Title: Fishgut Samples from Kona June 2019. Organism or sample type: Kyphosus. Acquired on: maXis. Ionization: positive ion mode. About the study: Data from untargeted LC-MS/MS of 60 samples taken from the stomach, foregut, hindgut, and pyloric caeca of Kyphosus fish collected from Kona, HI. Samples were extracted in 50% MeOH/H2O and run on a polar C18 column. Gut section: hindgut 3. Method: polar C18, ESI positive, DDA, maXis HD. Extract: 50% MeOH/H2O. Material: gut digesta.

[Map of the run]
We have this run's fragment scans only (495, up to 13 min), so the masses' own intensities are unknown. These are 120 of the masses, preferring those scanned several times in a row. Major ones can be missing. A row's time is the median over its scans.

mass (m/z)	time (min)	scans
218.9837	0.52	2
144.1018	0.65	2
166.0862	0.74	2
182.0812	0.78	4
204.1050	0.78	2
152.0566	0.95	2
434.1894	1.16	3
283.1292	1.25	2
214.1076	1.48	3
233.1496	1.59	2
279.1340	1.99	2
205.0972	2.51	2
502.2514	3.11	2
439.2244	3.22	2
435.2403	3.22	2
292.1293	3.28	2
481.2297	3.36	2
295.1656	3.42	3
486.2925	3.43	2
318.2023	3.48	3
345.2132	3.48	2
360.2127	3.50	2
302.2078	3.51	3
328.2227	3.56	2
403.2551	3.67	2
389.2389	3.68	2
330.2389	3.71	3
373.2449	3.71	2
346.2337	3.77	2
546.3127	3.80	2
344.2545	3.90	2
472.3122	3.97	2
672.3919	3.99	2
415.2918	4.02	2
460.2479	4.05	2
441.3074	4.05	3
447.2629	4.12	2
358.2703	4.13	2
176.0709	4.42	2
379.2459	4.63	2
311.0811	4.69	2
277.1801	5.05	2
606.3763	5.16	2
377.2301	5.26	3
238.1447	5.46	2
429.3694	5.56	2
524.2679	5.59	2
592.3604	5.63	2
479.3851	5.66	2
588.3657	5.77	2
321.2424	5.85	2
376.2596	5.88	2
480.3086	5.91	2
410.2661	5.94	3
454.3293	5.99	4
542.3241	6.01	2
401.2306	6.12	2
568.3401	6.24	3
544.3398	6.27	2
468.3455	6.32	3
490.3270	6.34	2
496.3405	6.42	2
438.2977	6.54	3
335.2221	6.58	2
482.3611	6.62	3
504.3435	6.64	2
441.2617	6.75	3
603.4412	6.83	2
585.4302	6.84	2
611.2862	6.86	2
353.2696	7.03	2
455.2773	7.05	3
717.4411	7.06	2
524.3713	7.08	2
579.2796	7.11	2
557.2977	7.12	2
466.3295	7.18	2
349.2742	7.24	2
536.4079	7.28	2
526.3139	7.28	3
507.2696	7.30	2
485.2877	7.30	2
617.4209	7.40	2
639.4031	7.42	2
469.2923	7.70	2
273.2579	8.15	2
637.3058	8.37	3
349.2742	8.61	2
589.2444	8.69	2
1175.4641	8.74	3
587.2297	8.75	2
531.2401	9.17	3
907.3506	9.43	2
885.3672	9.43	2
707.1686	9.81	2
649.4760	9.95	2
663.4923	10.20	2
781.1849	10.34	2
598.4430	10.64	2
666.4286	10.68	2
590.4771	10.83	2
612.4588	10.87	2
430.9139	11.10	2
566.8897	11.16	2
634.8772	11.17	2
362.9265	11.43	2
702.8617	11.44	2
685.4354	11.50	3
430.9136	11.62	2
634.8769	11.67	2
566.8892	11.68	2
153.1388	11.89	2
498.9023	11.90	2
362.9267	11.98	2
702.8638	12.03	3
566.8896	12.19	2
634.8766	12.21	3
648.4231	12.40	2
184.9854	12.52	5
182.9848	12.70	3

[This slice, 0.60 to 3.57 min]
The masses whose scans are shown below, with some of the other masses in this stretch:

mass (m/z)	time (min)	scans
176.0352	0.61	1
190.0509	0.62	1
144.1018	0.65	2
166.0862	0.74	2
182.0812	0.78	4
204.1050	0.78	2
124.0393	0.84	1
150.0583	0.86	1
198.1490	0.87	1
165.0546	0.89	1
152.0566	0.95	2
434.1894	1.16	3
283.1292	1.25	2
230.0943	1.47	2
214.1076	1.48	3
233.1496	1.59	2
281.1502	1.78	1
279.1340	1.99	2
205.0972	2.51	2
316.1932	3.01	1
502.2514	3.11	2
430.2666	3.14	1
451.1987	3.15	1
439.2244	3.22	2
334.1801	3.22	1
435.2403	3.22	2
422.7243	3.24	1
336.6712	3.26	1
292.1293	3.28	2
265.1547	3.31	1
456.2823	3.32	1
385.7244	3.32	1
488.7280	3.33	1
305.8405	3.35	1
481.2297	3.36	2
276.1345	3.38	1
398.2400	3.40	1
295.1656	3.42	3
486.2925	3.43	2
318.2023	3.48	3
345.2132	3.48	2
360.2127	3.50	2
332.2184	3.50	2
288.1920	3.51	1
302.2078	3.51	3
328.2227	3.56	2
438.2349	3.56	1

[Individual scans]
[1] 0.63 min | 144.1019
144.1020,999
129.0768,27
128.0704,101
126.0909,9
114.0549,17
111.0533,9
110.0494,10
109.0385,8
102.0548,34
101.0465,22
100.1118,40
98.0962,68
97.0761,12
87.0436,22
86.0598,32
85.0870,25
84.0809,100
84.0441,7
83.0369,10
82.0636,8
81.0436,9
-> The ion is C7H14NO2+.
Fragment ions:
m/z 84.0441 C4H6NO+
m/z 84.0809 C5H10N+
m/z 86.0598 C4H8NO+
m/z 87.0436 C4H7O2+
m/z 98.0962 C6H12N+
m/z 100.1118 C6H14N+
m/z 102.0548 C4H8NO2+
m/z 114.0549 C5H8NO2+
m/z 126.0909 C7H12NO+
m/z 128.0704 C6H10NO2+
m/z 144.1020 C7H14NO2+ (precursor)

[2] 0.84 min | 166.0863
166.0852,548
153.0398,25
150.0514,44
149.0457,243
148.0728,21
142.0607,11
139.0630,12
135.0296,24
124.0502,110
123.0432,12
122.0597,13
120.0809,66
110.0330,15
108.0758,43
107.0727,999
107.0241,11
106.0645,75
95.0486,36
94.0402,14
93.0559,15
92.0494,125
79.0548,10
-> Likely formula C9H11NO2 ([M+H]+, ion C9H12NO2+).
Fragment ions:
m/z 92.0494 C6H6N+
m/z 106.0645 C7H8N+
m/z 107.0727 C7H9N+•
m/z 120.0809 C8H10N+
m/z 166.0852 C9H12NO2+ (precursor)

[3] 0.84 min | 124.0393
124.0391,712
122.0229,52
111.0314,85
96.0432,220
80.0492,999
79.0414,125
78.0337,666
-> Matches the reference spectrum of nicotinic acid. Formula C6H5NO2, ion [M+H]+, structure O=C(O)c1cccnc1. The isomer Isonicotinic acid (O=C(O)c1ccncc1) fits about as well.
Fragment ions:
m/z 78.0337 C5H4N+
m/z 79.0414 C5H5N+•
m/z 80.0492 C5H6N+
m/z 124.0391 C6H6NO2+ (precursor)

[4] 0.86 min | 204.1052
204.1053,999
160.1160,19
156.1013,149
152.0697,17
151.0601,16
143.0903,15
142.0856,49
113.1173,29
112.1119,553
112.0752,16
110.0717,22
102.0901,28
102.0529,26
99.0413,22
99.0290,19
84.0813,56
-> Losses from the precursor: CH4S to 156.1013. Tentative formulas, best first: C9H18NO2S+ 0.54. Top candidate: [M+H]+ of C9H17NO2S. If C9H18NO2S+: assigned product ions: 156.1013 C8H14NO2+, 142.0856 C7H12NO2+, 112.1119 C7H14N+, 84.0813 C5H10N+. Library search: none.

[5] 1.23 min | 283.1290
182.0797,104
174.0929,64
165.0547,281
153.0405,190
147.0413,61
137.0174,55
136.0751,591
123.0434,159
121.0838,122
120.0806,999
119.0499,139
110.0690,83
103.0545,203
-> Likely formula C13H18N2O5 ([M+H]+, ion C13H19N2O5+).
Ranked candidates for C13H18N2O5 [M+H]+:
Thr-Tyr, CC(O)C(N)C(=O)NC(Cc1ccc(O)cc1)C(=O)O (11%)
not listed (89%)
Fragment ions:
m/z 103.0545 C8H7+
m/z 119.0499 C8H7O+
m/z 120.0806 C8H10N+
m/z 123.0434 C7H7O2+
m/z 136.0751 C8H10NO+
m/z 165.0547 C9H9O3+

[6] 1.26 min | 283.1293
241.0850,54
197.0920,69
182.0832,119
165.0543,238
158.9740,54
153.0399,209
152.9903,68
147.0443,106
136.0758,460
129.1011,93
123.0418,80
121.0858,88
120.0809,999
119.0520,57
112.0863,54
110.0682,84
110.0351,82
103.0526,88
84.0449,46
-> Likely formula C13H18N2O5 ([M+H]+, ion C13H19N2O5+). Class: Carboxylic acids and derivatives.
Ranked candidates for C13H18N2O5 [M+H]+:
Thr-Tyr, CC(O)C(N)C(=O)NC(Cc1ccc(O)cc1)C(=O)O (11%)
not listed (89%)
Fragment ions:
m/z 84.0449 C4H6NO+
m/z 120.0809 C8H10N+
m/z 129.1011 C6H13N2O+
m/z 136.0758 C8H10NO+
m/z 147.0443 C9H7O2+
m/z 165.0543 C9H9O3+
m/z 182.0832 C12H10N2+•
m/z 197.0920 C9H13N2O3+

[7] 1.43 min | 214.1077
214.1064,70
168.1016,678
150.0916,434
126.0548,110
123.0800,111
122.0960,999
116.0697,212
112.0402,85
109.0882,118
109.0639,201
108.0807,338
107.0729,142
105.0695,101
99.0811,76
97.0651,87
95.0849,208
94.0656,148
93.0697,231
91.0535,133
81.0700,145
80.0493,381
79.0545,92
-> [M+H]+ of C10H15NO4. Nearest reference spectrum kainic acid, C1(C(=O)O)NCC(C(=C)C)C1CC(=O)O; the fit is partial, so an isomer is as likely.
Fragment ions:
m/z 79.0545 C6H7+
m/z 80.0493 C5H6N+
m/z 81.0700 C6H9+
m/z 91.0535 C7H7+
m/z 93.0697 C7H9+
m/z 94.0656 C6H8N+
m/z 95.0849 C7H11+
m/z 97.0651 C6H9O+
m/z 99.0811 C6H11O+
m/z 105.0695 C8H9+
m/z 107.0729 C7H9N+•
m/z 108.0807 C7H10N+
m/z 109.0639 C7H9O+
m/z 122.0960 C8H12N+
m/z 123.0800 C8H11O+
m/z 126.0548 C6H8NO2+
m/z 150.0916 C9H12NO+
m/z 168.1016 C9H14NO2+
m/z 214.1064 C10H16NO4+ (precursor)

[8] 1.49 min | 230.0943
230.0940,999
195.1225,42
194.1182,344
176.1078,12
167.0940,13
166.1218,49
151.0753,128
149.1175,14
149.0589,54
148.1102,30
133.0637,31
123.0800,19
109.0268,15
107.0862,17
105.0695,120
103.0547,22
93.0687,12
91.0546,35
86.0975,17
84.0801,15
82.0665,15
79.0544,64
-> Tentative composition C11H17ClNO2+.
Fragment ions:
m/z 79.0544 C6H7+
m/z 84.0801 C5H10N+
m/z 91.0546 C7H7+
m/z 103.0547 C8H7+
m/z 105.0695 C8H9+
m/z 107.0862 C8H11+
m/z 123.0800 C8H11O+
m/z 133.0637 C9H9O+
m/z 151.0753 C9H11O2+
m/z 166.1218 C10H16NO+
m/z 194.1182 C11H16NO2+
m/z 230.0940 C11H17ClNO2+ (precursor)

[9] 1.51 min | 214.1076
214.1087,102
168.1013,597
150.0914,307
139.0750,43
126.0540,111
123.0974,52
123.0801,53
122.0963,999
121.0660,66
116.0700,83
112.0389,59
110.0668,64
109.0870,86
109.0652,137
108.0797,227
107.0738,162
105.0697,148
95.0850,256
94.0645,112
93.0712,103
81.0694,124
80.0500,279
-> Tentatively kainic acid, C=C(C)C1CNC(C(=O)O)C1CC(=O)O (C10H15NO4, [M+H]+). Class: Carboxylic acids and derivatives.
Ranked candidates for C10H15NO4 [M+H]+:
kainic acid, C=C(C)C1CNC(C(=O)O)C1CC(=O)O (52%)
CC1(C)OC(=O)CC2C(C(=O)O)NCC21 (16%)
C=C(C)C1CNC(CC(=O)O)(C(=O)O)C1 (7%)
not listed (25%)
Fragment ions:
m/z 80.0500 C5H6N+
m/z 81.0694 C6H9+
m/z 94.0645 C6H8N+
m/z 95.0850 C7H11+
m/z 105.0697 C8H9+
m/z 107.0738 C7H9N+•
m/z 108.0797 C7H10N+
m/z 109.0652 C7H9O+
m/z 112.0389 C5H6NO2+
m/z 116.0700 C5H10NO2+
m/z 122.0963 C8H12N+
m/z 123.0801 C8H11O+
m/z 126.0540 C6H8NO2+
m/z 139.0750 C8H11O2+
m/z 150.0914 C9H12NO+
m/z 168.1013 C9H14NO2+
m/z 214.1087 C10H16NO4+ (precursor)

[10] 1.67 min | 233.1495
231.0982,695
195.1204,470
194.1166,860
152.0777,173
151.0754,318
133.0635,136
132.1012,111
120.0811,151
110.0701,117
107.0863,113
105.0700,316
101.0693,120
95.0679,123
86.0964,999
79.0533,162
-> Tentative composition C10H21N2O4+. The call may need more than this one scan.

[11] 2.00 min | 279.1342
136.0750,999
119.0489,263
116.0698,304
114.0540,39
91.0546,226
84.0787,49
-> tyrosyl-proline, NC(Cc1ccc(O)cc1)C(=O)N1CCCC1C(=O)O or a close isomer (C14H18N2O4, [M+H]+). Class: Carboxylic acids and derivatives.
Fragment ions:
m/z 91.0546 C7H7+
m/z 116.0698 C5H10NO2+
m/z 119.0489 C8H7O+
m/z 136.0750 C8H10NO+

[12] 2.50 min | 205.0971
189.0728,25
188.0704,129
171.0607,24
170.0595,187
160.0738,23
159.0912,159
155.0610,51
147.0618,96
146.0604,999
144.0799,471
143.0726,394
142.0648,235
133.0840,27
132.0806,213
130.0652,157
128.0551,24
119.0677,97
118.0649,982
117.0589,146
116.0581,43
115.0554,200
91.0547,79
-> Tryptophan, C11H12N2O2, [M+H]+, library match (level 2). SMILES C(c1c[nH]c2ccccc12)C(N)C(=O)O.
Fragment ions:
m/z 91.0547 C7H7+
m/z 118.0649 C8H8N+
m/z 130.0652 C9H8N+ indolylmethyl (quinolinium)
m/z 132.0806 C9H10N+
m/z 142.0648 C10H8N+
m/z 143.0726 C10H9N+•
m/z 144.0799 C10H10N+
m/z 146.0604 C9H8NO+
m/z 159.0912 C10H11N2+ tryptophan immonium
m/z 170.0595 C11H8NO+
m/z 188.0704 C11H10NO2+

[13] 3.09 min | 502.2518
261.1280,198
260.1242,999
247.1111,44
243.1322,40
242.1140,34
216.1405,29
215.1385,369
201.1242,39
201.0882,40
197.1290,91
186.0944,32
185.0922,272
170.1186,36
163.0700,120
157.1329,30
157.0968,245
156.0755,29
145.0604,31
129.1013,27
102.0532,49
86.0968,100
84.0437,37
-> The ion is C21H36N5O9+.
Fragment ions:
m/z 86.0968 C5H12N+
m/z 157.0968 C7H13N2O2+
m/z 185.0922 C8H13N2O3+
m/z 197.1290 C10H17N2O2+
m/z 215.1385 C10H19N2O3+
m/z 247.1111 C18H15O+
m/z 260.1242 C10H18N3O5+

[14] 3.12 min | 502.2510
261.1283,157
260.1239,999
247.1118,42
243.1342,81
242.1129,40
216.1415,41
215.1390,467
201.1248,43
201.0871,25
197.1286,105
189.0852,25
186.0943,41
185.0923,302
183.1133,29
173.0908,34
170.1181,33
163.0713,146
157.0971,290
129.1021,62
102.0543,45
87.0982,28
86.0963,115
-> The ion is C21H36N5O9+. Class: Polypeptides.
Fragment ions:
m/z 86.0963 C5H12N+
m/z 102.0543 C4H8NO2+
m/z 129.1021 C6H13N2O+
m/z 157.0971 C7H13N2O2+
m/z 163.0713 C5H11N2O4+
m/z 185.0923 C8H13N2O3+
m/z 197.1286 C10H17N2O2+
m/z 215.1390 C10H19N2O3+
m/z 243.1342 C11H19N2O4+
m/z 247.1118 C18H15O+
m/z 260.1239 C10H18N3O5+

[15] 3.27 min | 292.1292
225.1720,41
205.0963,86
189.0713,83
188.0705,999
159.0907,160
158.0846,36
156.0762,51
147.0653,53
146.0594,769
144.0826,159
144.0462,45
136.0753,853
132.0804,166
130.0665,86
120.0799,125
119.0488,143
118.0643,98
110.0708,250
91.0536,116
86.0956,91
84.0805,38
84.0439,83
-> The ion is C14H18N3O4+.
Fragment ions:
m/z 84.0439 C4H6NO+
m/z 86.0956 C5H12N+
m/z 91.0536 C7H7+
m/z 110.0708 C5H8N3+
m/z 118.0643 C8H8N+
m/z 119.0488 C8H7O+
m/z 120.0799 C8H10N+
m/z 132.0804 C9H10N+
m/z 136.0753 C8H10NO+
m/z 146.0594 C9H8NO+
m/z 156.0762 C6H10N3O2+
m/z 159.0907 C10H11N2+
m/z 188.0705 C11H10NO2+
m/z 205.0963 C11H13N2O2+

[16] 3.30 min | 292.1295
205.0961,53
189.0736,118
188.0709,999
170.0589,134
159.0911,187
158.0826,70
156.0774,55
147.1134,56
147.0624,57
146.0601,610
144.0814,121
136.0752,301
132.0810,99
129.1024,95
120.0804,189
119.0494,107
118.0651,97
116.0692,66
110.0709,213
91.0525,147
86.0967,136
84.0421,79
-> The ion is C14H18N3O4+.
Fragment ions:
m/z 86.0967 C5H12N+
m/z 110.0709 C5H8N3+
m/z 118.0651 C8H8N+
m/z 119.0494 C8H7O+
m/z 120.0804 C8H10N+
m/z 129.1024 C6H13N2O+
m/z 132.0810 C9H10N+
m/z 136.0752 C8H10NO+
m/z 144.0814 C10H10N+
m/z 146.0601 C9H8NO+
m/z 156.0774 C6H10N3O2+
m/z 159.0911 C10H11N2+
m/z 170.0589 C11H8NO+
m/z 188.0709 C11H10NO2+
m/z 205.0961 C11H13N2O2+

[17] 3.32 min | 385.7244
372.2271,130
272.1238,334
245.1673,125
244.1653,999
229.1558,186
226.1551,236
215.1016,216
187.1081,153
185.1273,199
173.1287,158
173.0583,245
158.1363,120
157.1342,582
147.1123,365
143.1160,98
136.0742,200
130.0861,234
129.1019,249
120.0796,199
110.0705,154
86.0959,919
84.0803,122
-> Fragments with one fitting formula: 173.1287 C8H17N2O2+, 147.1123 C6H15N2O2+, 130.0861 C6H12NO2+, 129.1019 C6H13N2O+, 86.0959 C5H12N+, 84.0803 C5H10N+. Possible markers: 86.0959 (leucine or isoleucine immonium). No formula scored well. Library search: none.

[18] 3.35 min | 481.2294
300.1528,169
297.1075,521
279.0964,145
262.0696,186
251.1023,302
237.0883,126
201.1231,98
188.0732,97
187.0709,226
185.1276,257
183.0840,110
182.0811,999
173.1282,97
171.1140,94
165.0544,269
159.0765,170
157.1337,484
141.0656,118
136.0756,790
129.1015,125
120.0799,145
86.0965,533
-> Likely formula C22H32N4O8 ([M+H]+, ion C22H33N4O8+). Class: Polypeptides.
Ranked candidates for C22H32N4O8 [M+H]+:
CC(C)CC(N)C(=O)NC(C)C(=O)NC(CC(=O)O)C(=O)NC(Cc1ccc(O)cc1)C(=O)O (in silico) (8%)
CCC(C)C(N)C(=O)NC(C)C(=O)NC(CC(=O)O)C(=O)NC(Cc1ccc(O)cc1)C(=O)O (in silico) (3%)
not listed (89%)
Fragment ions:
m/z 86.0965 C5H12N+
m/z 120.0799 C8H10N+
m/z 129.1015 C6H13N2O+
m/z 136.0756 C8H10NO+
m/z 141.0656 C6H9N2O2+
m/z 157.1337 C8H17N2O+
m/z 159.0765 C6H11N2O3+
m/z 165.0544 C9H9O3+
m/z 173.1282 C8H17N2O2+
m/z 182.0811 C9H12NO3+
m/z 185.1276 C9H17N2O2+
m/z 187.0709 C7H11N2O4+
m/z 201.1231 C9H17N2O3+
m/z 251.1023 C12H15N2O4+
m/z 262.0696 C11H10N4O4+•
m/z 279.0964 C13H15N2O5+
m/z 297.1075 C13H17N2O6+

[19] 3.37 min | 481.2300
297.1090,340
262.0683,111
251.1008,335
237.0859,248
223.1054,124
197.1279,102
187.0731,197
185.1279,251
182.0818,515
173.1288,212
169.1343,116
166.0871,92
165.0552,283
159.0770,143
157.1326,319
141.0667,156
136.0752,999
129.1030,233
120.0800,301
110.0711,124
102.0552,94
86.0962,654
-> Likely formula C22H32N4O8 ([M+H]+, ion C22H33N4O8+).
Ranked candidates for C22H32N4O8 [M+H]+:
CC(C)CC(N)C(=O)NC(C)C(=O)NC(CC(=O)O)C(=O)NC(Cc1ccc(O)cc1)C(=O)O (in silico) (8%)
CCC(C)C(N)C(=O)NC(C)C(=O)NC(CC(=O)O)C(=O)NC(Cc1ccc(O)cc1)C(=O)O (in silico) (3%)
not listed (89%)
Fragment ions:
m/z 86.0962 C5H12N+
m/z 102.0552 C4H8NO2+
m/z 110.0711 C5H8N3+
m/z 120.0800 C8H10N+
m/z 129.1030 C6H13N2O+
m/z 136.0752 C8H10NO+
m/z 157.1326 C8H17N2O+
m/z 159.0770 C6H11N2O3+
m/z 165.0552 C9H9O3+
m/z 169.1343 C9H17N2O+
m/z 173.1288 C8H17N2O2+
m/z 182.0818 C9H12NO3+
m/z 185.1279 C9H17N2O2+
m/z 187.0731 C10H9N3O+•
m/z 197.1279 C10H17N2O2+
m/z 237.0859 C11H13N2O4+
m/z 262.0683 C10H14O8+•

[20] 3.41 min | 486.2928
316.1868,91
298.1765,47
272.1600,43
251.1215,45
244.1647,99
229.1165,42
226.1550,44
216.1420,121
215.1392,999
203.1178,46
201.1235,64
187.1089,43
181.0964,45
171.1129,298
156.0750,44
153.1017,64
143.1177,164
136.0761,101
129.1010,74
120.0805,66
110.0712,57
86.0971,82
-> Likely formula C22H39N5O7 ([M+H]+, ion C22H40N5O7+).
Fragment ions:
m/z 86.0971 C5H12N+
m/z 110.0712 C5H8N3+
m/z 120.0805 C8H10N+
m/z 136.0761 C8H10NO+
m/z 143.1177 C7H15N2O+
m/z 153.1017 C8H13N2O+
m/z 171.1129 C8H15N2O2+
m/z 181.0964 C9H13N2O2+
m/z 201.1235 C9H17N2O3+
m/z 203.1178 C12H15N2O+
m/z 215.1392 C10H19N2O3+
m/z 226.1550 C11H20N3O2+
m/z 244.1647 C11H22N3O3+
m/z 272.1600 C12H22N3O4+
m/z 298.1765 C14H24N3O4+
m/z 316.1868 C14H26N3O5+

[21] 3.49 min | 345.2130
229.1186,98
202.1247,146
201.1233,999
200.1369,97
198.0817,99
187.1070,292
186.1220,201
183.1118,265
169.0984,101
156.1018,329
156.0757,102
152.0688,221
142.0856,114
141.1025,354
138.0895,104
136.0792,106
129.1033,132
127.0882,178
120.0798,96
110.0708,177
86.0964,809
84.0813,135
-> Likely formula C15H28N4O5 ([M+H]+, ion C15H29N4O5+).
Ranked candidates for C15H28N4O5 [M+H]+:
Asn-Leu-Val, CC(C)CC(NC(=O)C(N)CC(N)=O)C(=O)NC(C(=O)O)C(C)C (7%)
Asn-Val-Leu, CC(C)CC(NC(=O)C(NC(=O)C(N)CC(N)=O)C(C)C)C(=O)O (5%)
Leu-Asn-Val, CC(C)CC(N)C(=O)NC(CC(N)=O)C(=O)NC(C(=O)O)C(C)C (4%)
not listed (84%)
Fragment ions:
m/z 84.0813 C5H10N+
m/z 86.0964 C5H12N+
m/z 110.0708 C5H8N3+
m/z 120.0798 C8H10N+
m/z 138.0895 C6H10N4+•
m/z 141.1025 C7H13N2O+
m/z 142.0856 C7H12NO2+
m/z 152.0688 C6H8N4O+•
m/z 156.0757 C6H10N3O2+
m/z 156.1018 C8H14NO2+
m/z 183.1118 C9H15N2O2+
m/z 187.1070 C8H15N2O3+
m/z 201.1233 C9H17N2O3+
m/z 229.1186 C10H17N2O4+

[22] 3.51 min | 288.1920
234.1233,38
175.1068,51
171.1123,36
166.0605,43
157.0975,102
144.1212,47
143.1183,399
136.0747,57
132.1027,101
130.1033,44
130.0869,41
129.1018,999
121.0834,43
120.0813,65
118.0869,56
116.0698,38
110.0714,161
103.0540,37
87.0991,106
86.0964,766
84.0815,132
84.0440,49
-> Likely formula C13H25N3O4 ([M+H]+, ion C13H26N3O4+).
Ranked candidates for C13H25N3O4 [M+H]+:
Gly-Val-Leu, CC(C)CC(NC(=O)C(NC(=O)CN)C(C)C)C(=O)O (10%)
Gly-Leu-Val, CC(C)CC(NC(=O)CN)C(=O)NC(C(=O)O)C(C)C (8%)
Leu-Gly-Val, CC(C)CC(N)C(=O)NCC(=O)NC(C(=O)O)C(C)C (7%)
Gly-Ile-Val, CCC(C)C(NC(=O)CN)C(=O)NC(C(=O)O)C(C)C (6%)
Gly-Val-Ile, CCC(C)C(NC(=O)C(NC(=O)CN)C(C)C)C(=O)O (5%)
not listed (64%)
Fragment ions:
m/z 84.0440 C4H6NO+
m/z 84.0815 C5H10N+
m/z 86.0964 C5H12N+
m/z 110.0714 C5H8N3+
m/z 118.0869 C5H12NO2+
m/z 120.0813 C8H10N+
m/z 129.1018 C6H13N2O+
m/z 130.0869 C6H12NO2+
m/z 132.1027 C6H14NO2+
m/z 136.0747 C8H10NO+
m/z 143.1183 C7H15N2O+
m/z 157.0975 C7H13N2O2+
m/z 175.1068 C7H15N2O3+

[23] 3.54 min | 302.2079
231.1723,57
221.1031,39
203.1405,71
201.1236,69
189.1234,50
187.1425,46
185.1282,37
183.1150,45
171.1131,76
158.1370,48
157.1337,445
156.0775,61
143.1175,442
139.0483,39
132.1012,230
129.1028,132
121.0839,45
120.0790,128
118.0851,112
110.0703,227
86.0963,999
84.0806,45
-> Likely formula C14H27N3O4 ([M+H]+, ion C14H28N3O4+).
Fragment ions:
m/z 84.0806 C5H10N+
m/z 86.0963 C5H12N+
m/z 110.0703 C5H8N3+
m/z 129.1028 C6H13N2O+
m/z 132.1012 C6H14NO2+
m/z 143.1175 C7H15N2O+
m/z 157.1337 C8H17N2O+
m/z 171.1131 C8H15N2O2+
m/z 189.1234 C8H17N2O3+
m/z 201.1236 C9H17N2O3+

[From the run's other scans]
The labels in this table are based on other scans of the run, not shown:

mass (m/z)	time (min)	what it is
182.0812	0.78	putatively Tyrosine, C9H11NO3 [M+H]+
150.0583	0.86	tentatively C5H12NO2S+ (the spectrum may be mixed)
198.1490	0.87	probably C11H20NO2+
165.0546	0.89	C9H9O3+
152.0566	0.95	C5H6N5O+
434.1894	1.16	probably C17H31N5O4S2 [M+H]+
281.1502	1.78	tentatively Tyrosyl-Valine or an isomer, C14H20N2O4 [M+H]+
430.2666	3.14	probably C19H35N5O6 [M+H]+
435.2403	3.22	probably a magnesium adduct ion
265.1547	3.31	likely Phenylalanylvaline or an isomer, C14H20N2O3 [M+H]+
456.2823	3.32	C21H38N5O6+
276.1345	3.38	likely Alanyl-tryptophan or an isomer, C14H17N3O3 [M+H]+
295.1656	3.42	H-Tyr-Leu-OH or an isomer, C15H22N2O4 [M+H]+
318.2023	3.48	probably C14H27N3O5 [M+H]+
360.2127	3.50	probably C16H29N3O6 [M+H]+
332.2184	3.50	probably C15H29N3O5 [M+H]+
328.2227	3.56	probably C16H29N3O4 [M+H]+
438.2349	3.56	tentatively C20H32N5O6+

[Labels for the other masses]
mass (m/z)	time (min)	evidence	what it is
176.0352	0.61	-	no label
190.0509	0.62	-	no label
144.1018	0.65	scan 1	C7H14NO2+
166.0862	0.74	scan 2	probably C9H11NO2 [M+H]+
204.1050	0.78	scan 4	no label
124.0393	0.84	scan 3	putatively nicotinic acid or an isomer, C6H5NO2 [M+H]+
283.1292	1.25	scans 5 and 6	probably C13H18N2O5 [M+H]+
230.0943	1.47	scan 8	tentatively C11H17ClNO2+
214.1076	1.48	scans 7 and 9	tentatively kainic acid or an isomer, C10H15NO4 [M+H]+
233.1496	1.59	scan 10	tentatively C10H21N2O4+
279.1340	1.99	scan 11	tyrosyl-proline or an isomer, C14H18N2O4 [M+H]+
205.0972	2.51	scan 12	putatively Tryptophan, C11H12N2O2 [M+H]+
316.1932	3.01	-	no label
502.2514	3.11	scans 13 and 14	C21H36N5O9+
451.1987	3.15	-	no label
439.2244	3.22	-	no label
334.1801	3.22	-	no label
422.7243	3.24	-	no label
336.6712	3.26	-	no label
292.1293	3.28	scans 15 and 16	C14H18N3O4+
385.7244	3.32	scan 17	no label
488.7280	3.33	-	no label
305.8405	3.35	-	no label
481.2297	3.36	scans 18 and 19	probably C22H32N4O8 [M+H]+
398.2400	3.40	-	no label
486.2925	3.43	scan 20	probably C22H39N5O7 [M+H]+
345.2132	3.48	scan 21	probably C15H28N4O5 [M+H]+
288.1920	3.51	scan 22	probably C13H25N3O4 [M+H]+
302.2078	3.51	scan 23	probably C14H27N3O4 [M+H]+